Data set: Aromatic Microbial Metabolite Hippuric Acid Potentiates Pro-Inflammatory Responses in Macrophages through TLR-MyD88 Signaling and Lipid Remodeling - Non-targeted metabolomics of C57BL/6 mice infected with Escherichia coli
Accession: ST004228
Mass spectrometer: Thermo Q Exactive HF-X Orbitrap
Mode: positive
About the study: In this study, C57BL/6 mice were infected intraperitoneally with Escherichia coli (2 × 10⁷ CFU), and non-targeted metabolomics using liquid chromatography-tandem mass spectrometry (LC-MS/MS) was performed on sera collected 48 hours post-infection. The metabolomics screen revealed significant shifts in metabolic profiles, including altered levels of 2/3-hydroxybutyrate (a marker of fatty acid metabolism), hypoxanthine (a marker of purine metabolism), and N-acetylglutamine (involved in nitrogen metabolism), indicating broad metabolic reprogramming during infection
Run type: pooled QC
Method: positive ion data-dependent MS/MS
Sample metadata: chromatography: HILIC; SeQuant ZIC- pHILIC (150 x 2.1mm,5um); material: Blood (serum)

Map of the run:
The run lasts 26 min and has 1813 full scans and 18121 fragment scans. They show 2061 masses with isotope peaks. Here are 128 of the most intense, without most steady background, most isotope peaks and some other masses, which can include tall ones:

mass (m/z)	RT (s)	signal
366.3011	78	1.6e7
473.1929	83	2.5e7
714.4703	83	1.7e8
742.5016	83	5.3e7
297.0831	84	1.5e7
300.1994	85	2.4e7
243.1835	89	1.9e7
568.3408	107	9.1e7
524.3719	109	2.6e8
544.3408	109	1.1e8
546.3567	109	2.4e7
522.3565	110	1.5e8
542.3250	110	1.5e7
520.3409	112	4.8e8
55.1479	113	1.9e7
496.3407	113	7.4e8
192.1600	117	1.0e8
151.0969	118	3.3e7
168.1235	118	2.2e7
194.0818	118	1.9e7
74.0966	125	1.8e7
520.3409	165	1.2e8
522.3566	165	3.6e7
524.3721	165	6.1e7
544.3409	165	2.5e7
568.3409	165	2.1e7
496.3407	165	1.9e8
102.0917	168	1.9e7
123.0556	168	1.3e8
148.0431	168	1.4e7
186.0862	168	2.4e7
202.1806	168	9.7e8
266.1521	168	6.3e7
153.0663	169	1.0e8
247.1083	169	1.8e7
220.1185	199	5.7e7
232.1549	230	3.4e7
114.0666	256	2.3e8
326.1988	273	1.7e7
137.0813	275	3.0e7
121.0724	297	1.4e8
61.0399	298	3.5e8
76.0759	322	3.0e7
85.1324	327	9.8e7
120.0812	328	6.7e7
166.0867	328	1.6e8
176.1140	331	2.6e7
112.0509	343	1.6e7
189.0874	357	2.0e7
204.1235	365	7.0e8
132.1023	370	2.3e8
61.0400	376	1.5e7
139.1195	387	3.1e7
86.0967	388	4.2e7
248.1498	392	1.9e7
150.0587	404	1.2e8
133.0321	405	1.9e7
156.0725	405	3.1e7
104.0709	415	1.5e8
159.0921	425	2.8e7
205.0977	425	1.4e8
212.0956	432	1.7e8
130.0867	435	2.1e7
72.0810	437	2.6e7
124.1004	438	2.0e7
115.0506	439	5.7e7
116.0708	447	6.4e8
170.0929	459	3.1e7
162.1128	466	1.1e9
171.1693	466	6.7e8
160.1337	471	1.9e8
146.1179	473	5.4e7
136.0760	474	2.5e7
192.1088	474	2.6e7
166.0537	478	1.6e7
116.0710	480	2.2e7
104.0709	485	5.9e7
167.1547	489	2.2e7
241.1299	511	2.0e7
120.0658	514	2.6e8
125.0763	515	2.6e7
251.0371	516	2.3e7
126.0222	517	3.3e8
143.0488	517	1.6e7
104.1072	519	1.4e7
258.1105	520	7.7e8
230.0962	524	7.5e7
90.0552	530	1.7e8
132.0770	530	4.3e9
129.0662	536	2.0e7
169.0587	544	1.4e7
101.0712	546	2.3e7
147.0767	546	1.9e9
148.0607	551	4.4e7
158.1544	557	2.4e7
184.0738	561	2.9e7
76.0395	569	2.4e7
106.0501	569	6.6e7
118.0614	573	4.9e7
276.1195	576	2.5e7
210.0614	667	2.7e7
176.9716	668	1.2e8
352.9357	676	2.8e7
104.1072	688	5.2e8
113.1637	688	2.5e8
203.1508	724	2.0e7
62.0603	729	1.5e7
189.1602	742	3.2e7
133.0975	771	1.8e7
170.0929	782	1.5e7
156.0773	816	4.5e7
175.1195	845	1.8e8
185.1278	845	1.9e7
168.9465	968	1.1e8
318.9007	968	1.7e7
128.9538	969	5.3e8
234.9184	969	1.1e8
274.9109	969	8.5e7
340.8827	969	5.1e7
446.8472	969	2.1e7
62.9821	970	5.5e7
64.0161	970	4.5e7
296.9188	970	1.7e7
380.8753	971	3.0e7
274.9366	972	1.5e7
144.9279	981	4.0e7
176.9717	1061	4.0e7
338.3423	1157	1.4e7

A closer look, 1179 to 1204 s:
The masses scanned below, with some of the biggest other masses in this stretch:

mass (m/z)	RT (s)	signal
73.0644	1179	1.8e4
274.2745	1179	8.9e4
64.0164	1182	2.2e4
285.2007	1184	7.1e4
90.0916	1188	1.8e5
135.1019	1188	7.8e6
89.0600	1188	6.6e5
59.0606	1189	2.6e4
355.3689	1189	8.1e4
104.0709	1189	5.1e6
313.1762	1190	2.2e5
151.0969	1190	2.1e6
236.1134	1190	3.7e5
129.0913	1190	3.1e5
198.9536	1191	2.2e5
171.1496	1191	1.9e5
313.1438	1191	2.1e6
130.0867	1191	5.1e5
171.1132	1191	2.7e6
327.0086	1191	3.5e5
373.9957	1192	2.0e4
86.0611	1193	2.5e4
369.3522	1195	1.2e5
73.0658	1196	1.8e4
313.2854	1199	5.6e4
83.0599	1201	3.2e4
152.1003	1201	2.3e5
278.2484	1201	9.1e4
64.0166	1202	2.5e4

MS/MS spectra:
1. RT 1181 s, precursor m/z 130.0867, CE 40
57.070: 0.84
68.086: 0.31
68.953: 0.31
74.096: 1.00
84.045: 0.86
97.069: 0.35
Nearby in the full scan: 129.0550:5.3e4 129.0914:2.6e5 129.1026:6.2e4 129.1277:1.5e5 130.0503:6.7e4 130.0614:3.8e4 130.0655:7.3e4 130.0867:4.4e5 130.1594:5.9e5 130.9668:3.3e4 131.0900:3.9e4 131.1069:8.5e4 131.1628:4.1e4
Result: Ion C6H12NO2+, likely [M+H]+ of C6H11NO2; structure open.
Annotated peaks:
57.070: C4H9+ (loss of C2H3NO2)
74.096: C4H12N+ (loss of C2O2)
84.045: C4H6NO+ (loss of C2H6O)
Structure candidates for C6H11NO2 [M+H]+, most likely first:
Pipecolic acid, O=C(O)C1CCCCN1, p=0.36
N-(2-methylpropyl)-2-oxoacetamide, CC(C)CNC(=O)C=O, p=0.04
something else, p=0.60

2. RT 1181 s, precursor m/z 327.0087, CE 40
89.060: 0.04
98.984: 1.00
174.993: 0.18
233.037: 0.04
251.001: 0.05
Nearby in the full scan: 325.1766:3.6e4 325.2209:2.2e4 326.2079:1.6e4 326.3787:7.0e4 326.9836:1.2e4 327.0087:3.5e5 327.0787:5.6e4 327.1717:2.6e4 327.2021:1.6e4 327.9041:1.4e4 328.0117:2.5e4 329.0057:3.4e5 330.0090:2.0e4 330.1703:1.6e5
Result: Ion formula probably C9H19Cl3O4P+. Likely class: Organic phosphoric acids and derivatives.

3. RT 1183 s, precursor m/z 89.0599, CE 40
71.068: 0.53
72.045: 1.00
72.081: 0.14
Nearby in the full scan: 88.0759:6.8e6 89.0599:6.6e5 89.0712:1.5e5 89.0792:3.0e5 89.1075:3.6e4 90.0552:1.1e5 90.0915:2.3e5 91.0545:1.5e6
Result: Ion formula probably C4H9O2+. Possibly formed in the source.

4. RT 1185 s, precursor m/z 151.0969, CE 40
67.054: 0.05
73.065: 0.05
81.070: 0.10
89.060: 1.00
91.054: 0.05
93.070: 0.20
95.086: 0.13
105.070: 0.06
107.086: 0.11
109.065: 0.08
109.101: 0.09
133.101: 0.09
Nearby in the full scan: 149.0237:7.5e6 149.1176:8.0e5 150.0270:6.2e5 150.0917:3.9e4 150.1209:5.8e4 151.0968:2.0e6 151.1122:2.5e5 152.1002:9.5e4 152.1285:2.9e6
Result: [M+H]+ of C6H14O4; a weak lead is Triethylene glycol, OCCOCCOCCO or something close to it. Likely class: Organooxygen compounds.
Annotated peaks:
67.054: C5H7+
73.065: C4H9O+ (loss of C2H6O3)
89.060: C4H9O2+ (loss of C2H6O2)
Structure candidates for C6H14O4 [M+H]+, most likely first:
Triethylene glycol, OCCOCCOCCO, p=0.46
something else, p=0.54

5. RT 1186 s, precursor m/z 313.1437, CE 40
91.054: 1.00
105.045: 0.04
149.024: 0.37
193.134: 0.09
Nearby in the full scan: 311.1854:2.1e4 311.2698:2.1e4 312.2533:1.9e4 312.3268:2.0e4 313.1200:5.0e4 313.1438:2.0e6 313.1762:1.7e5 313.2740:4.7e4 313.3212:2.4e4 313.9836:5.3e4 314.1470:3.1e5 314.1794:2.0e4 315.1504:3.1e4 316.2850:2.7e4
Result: Likely Benzyl butyl phthalate, CCCCOC(=O)c1ccccc1C(=O)OCc1ccccc1 or a close isomer (C19H20O4, [M+H]+). Likely class: Benzene and substituted derivatives.
Annotated peaks:
91.054: C7H7+
149.024: C8H5O3+

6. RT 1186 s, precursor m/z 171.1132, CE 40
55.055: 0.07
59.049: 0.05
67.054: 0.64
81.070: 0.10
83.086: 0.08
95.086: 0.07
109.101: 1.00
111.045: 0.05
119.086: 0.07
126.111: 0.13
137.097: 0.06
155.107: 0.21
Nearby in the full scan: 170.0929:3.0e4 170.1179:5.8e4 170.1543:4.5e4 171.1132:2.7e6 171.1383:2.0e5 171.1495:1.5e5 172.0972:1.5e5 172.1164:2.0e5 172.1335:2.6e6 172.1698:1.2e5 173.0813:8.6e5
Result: Composition C8H15N2O2+; not identified further.

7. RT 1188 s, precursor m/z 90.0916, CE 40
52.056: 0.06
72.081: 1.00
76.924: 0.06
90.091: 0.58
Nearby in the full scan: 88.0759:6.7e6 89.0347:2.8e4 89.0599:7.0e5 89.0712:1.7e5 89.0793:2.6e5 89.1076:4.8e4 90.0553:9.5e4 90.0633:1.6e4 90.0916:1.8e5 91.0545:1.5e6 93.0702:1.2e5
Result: Ion C4H12NO+, likely [M+H]+ of C4H11NO; structure open.
Annotated peaks:
72.081: C4H10N+ (loss of H2O)
90.091: precursor
Structure candidates for C4H11NO [M+H]+, most likely first:
Dimethylethanolamine, CN(C)CCO, p=0.41
2-(ethylamino)ethanol, CCNCCO, p=0.11
propan-2-yloxymethanamine, CC(C)OCN, p=0.05
something else, p=0.43

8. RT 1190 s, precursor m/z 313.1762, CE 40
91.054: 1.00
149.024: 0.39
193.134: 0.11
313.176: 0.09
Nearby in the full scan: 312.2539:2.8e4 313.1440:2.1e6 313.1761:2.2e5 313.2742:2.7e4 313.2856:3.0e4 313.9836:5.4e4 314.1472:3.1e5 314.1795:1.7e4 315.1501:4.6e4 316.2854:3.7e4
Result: Candidate ion formulas, none certain: C15H25N2O5+, score 0.95. If right, neutral C15H24N2O5, [M+H]+. Assuming C15H25N2O5+: fragments: 193.134 C11H17N2O+, 149.024 C8H5O3+, 91.054 C7H7+. The spectrum may be mixed.

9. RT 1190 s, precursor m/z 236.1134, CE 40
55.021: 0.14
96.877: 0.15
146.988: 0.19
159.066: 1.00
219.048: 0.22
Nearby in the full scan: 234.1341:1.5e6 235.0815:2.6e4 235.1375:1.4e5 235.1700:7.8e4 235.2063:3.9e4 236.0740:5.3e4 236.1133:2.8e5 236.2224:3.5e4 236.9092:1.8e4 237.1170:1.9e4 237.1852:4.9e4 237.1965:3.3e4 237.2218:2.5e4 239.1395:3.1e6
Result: [M+NH4]+ of C9H14O6; a weak lead is triacetin, CC(=O)OCC(COC(C)=O)OC(C)=O or something close to it.
Annotated peaks:
159.066: C7H11O4+ (loss of C2H7NO2)
Structure candidates for C9H14O6 [M+NH4]+, most likely first:
triacetin, CC(=O)OCC(COC(C)=O)OC(C)=O, p=0.48
something else, p=0.52

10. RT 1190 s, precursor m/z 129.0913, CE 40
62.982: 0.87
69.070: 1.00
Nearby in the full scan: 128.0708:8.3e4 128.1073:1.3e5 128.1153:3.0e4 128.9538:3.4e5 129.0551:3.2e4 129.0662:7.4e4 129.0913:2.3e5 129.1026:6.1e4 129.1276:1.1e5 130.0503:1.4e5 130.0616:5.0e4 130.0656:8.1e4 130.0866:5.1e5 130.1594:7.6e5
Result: Composition C7H13O2+; not identified further.
Annotated peaks:
69.070: C5H9+ (loss of C2H4O2)
Structure candidates for C7H12O2 [M+H]+, most likely first:
(2-methylcyclopropyl)methyl acetate, CC(=O)OCC1CC1C, p=0.08
Prenyl acetate, CC(=O)OCC=C(C)C, p=0.06
something else, p=0.86

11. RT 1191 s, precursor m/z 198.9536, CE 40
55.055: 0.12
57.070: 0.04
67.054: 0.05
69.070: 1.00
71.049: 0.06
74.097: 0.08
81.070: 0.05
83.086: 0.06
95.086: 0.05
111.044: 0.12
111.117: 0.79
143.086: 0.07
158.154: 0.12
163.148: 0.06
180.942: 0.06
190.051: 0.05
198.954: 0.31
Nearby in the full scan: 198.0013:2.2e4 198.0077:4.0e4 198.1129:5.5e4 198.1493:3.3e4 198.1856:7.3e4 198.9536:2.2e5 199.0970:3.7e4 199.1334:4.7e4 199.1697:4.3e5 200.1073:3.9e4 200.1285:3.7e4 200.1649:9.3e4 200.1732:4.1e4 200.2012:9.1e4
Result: Composition CH6NaO6P2+; not identified further. Another ion of the same compound would help confirm this. Some main peaks are unassigned, so the spectrum may be mixed. The spectrum may be mixed.

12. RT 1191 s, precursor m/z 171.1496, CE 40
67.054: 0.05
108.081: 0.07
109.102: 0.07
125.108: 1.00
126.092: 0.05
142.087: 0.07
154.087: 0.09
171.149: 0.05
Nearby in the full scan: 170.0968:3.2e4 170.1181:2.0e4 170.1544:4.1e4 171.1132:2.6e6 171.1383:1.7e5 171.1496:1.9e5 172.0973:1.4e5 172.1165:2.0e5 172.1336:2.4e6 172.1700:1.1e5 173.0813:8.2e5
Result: Ion C9H19N2O+, likely [M+H]+ of C9H18N2O; structure open. The spectrum may be mixed.
Annotated peaks:
67.054: C5H7+
108.081: C7H10N+
109.102: C8H13+ (loss of CH6N2O)
125.108: C7H13N2+ (loss of C2H6O)
126.092: C7H12NO+ (loss of C2H7N)
171.149: precursor

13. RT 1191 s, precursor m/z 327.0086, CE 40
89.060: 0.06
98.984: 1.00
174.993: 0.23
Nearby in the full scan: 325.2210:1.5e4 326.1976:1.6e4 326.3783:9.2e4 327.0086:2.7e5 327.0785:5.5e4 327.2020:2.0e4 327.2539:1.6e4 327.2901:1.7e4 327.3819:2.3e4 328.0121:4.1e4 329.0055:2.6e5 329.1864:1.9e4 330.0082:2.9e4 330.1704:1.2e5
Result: Ion formula probably C9H19Cl3O4P+. Likely class: Organic phosphoric acids and derivatives.

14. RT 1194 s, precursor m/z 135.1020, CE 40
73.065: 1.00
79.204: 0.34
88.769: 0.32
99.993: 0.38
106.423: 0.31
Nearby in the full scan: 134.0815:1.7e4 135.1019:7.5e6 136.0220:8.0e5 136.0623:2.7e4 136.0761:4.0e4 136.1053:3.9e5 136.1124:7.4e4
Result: Composition C6H15O3+; not identified further. A better scan would help confirm this. Some main peaks are unassigned, so the spectrum may be mixed.

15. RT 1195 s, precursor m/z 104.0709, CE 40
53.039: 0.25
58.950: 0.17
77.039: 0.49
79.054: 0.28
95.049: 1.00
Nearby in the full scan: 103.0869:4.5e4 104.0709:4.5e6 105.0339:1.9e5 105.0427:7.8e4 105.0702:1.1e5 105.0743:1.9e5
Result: Ion formula probably C4H10NO2+. Some main peaks are unassigned, so the spectrum may be mixed.

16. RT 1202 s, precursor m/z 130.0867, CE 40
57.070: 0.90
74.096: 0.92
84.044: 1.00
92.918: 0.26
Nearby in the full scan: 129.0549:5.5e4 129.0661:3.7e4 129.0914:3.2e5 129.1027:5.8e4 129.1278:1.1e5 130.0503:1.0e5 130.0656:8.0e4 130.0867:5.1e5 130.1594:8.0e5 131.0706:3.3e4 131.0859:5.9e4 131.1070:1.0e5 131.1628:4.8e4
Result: Composition C6H12NO2+; not identified further.
Annotated peaks:
57.070: C4H9+ (loss of C2H3NO2)
74.096: C4H12N+ (loss of C2O2)
84.044: C4H6NO+ (loss of C2H6O)

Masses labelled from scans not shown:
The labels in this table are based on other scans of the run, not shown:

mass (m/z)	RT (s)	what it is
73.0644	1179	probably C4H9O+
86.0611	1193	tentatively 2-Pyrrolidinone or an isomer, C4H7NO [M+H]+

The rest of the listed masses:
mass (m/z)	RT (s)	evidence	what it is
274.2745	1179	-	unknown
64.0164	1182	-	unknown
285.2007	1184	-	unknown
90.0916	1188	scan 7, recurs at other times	probably C4H11NO [M+H]+ (perhaps background, or a peak's tail)
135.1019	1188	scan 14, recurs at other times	probably C6H15O3+ (the spectrum may be mixed) (perhaps background, or a peak's tail)
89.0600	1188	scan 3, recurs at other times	tentatively C4H9O2+ (perhaps background, or a peak's tail)
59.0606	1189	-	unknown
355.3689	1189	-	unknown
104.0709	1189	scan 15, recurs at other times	tentatively C4H10NO2+ (the spectrum may be mixed) (perhaps background, or a peak's tail)
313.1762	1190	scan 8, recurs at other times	unknown (perhaps background, or a peak's tail)
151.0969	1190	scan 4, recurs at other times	tentatively Triethylene glycol or an isomer, C6H14O4 [M+H]+, usually a lab contaminant (perhaps background, or a peak's tail)
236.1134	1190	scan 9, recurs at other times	tentatively triacetin or an isomer, C9H14O6 [M+NH4]+ (perhaps background, or a peak's tail)
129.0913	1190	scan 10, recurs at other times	C7H13O2+ (perhaps background, or a peak's tail)
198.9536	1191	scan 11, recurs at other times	probably CH6NaO6P2+ (the spectrum may be mixed) (perhaps background, or a peak's tail)
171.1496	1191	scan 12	probably C9H18N2O [M+H]+ (the spectrum may be mixed)
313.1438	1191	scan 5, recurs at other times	likely Benzyl butyl phthalate or an isomer, C19H20O4 [M+H]+, usually a lab contaminant (perhaps background, or a peak's tail)
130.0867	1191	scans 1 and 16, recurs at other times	probably C6H11NO2 [M+H]+ (perhaps background, or a peak's tail)
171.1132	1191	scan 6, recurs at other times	probably C8H15N2O2+ (perhaps background, or a peak's tail)
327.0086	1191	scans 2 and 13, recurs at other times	tentatively C9H19Cl3O4P+ (perhaps background, or a peak's tail)
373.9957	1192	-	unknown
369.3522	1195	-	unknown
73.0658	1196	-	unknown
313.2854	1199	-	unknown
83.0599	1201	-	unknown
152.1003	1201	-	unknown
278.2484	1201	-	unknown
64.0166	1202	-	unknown